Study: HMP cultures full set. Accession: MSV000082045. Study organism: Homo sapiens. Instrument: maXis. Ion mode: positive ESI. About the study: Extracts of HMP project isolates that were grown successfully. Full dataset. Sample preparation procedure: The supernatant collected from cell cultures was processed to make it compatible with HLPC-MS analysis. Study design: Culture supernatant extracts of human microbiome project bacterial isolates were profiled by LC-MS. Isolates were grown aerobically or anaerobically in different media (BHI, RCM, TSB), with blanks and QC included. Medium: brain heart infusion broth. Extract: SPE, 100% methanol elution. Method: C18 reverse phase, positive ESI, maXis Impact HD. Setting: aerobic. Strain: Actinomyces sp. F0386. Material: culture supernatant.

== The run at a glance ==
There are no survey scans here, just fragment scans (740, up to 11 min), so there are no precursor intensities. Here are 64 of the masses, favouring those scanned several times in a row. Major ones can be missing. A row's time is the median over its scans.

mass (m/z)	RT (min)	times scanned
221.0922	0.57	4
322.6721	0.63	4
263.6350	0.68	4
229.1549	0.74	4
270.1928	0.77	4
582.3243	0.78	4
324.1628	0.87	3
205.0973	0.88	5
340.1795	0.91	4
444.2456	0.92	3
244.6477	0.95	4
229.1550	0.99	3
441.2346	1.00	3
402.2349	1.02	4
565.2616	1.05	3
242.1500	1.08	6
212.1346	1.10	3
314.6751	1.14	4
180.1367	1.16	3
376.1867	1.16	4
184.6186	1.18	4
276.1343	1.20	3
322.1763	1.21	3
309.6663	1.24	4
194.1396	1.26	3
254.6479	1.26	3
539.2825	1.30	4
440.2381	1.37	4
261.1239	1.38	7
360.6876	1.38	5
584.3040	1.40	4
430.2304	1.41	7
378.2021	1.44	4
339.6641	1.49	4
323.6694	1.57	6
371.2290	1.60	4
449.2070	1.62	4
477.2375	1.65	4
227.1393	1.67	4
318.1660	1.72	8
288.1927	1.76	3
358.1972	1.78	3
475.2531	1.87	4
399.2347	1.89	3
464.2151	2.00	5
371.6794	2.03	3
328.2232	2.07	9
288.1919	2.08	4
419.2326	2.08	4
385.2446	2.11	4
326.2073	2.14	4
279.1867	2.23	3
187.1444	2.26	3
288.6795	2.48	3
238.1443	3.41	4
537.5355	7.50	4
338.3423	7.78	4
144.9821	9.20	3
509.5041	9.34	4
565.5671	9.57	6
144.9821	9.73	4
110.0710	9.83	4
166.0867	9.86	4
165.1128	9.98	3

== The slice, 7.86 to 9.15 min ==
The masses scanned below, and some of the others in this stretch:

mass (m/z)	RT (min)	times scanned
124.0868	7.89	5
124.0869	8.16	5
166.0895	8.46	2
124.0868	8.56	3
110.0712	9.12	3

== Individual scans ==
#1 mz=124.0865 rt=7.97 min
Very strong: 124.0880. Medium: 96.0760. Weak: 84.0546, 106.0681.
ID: C6H10N3+; most likely C6H9N3 as [M+H]+. No structure assigned.

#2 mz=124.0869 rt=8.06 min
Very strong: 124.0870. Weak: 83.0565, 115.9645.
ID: Composition C6H10N3+; not identified further. This scan alone may not settle the call.

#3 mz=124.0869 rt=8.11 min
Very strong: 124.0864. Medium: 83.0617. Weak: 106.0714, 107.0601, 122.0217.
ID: Composition C6H10N3+; not identified further. This scan alone may not settle the call.

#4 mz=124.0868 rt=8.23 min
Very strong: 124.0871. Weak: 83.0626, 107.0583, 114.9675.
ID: Composition C6H10N3+; not identified further.

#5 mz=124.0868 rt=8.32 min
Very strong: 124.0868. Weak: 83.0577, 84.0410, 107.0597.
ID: Tentative composition C6H10N3+. This scan alone may not settle the call.

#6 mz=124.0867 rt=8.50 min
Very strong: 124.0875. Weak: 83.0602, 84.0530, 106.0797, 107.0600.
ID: Composition C6H10N3+; not identified further.

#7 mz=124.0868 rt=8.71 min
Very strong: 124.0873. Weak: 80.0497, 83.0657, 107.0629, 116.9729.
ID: C6H10N3+; most likely C6H9N3 as [M+H]+. No structure assigned.

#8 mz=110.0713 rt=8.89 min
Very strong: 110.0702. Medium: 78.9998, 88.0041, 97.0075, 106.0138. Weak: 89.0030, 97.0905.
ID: Composition C5H8N3+; not identified further. This scan alone may not settle the call.

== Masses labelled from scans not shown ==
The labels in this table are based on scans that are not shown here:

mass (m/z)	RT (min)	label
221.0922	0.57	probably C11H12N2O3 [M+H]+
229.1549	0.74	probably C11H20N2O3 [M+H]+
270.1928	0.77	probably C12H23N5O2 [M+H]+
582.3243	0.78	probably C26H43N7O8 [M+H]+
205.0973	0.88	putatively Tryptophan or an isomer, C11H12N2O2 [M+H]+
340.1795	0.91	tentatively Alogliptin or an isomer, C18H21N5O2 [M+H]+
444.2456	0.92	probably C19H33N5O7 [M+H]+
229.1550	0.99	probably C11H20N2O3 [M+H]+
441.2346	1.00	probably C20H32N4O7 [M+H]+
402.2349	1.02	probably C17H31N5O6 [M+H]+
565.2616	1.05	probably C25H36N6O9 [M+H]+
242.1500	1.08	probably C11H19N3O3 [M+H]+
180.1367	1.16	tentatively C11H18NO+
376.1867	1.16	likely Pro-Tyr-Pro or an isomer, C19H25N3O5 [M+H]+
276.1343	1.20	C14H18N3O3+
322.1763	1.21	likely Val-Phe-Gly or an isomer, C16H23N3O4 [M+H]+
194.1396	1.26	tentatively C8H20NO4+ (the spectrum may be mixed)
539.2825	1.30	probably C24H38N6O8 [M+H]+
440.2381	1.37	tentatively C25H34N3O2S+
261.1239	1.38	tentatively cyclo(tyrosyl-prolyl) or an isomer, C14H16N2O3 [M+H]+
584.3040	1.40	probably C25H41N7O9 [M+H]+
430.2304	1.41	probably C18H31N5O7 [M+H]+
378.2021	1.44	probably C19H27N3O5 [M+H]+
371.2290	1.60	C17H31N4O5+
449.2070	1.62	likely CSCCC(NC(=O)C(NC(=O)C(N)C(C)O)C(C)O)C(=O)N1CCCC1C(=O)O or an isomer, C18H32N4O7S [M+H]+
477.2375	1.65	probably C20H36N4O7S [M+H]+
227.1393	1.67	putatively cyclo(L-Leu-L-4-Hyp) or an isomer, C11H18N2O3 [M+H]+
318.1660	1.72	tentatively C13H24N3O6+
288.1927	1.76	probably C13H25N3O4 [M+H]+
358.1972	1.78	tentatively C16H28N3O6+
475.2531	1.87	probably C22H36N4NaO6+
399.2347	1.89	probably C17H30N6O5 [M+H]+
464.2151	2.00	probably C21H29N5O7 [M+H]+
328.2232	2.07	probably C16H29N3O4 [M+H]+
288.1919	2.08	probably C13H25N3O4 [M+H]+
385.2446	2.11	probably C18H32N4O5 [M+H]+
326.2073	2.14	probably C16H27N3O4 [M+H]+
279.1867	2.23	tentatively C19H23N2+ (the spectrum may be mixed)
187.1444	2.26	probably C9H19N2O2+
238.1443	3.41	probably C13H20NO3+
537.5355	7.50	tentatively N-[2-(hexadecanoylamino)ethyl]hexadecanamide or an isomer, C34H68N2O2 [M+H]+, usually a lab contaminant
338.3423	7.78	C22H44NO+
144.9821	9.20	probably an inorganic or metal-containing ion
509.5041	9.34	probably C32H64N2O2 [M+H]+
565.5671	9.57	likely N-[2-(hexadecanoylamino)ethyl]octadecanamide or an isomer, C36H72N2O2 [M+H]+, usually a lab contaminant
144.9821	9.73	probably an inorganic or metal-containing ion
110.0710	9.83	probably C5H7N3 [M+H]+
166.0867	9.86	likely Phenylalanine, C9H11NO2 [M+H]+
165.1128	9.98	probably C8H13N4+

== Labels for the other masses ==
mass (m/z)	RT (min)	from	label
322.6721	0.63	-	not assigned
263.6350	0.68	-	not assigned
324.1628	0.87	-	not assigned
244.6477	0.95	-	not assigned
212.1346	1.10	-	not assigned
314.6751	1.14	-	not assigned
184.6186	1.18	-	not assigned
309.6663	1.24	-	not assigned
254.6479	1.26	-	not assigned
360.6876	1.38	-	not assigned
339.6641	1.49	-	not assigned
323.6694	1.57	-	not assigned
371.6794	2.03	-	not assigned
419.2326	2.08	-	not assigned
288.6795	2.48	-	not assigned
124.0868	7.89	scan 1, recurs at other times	probably C6H9N3 [M+H]+ (perhaps background, or a peak's tail)
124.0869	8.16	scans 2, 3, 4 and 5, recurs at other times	probably C6H10N3+ (perhaps background, or a peak's tail)
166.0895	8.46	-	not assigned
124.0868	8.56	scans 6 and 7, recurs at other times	probably C6H9N3 [M+H]+ (perhaps background, or a peak's tail)
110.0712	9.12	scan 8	probably C5H8N3+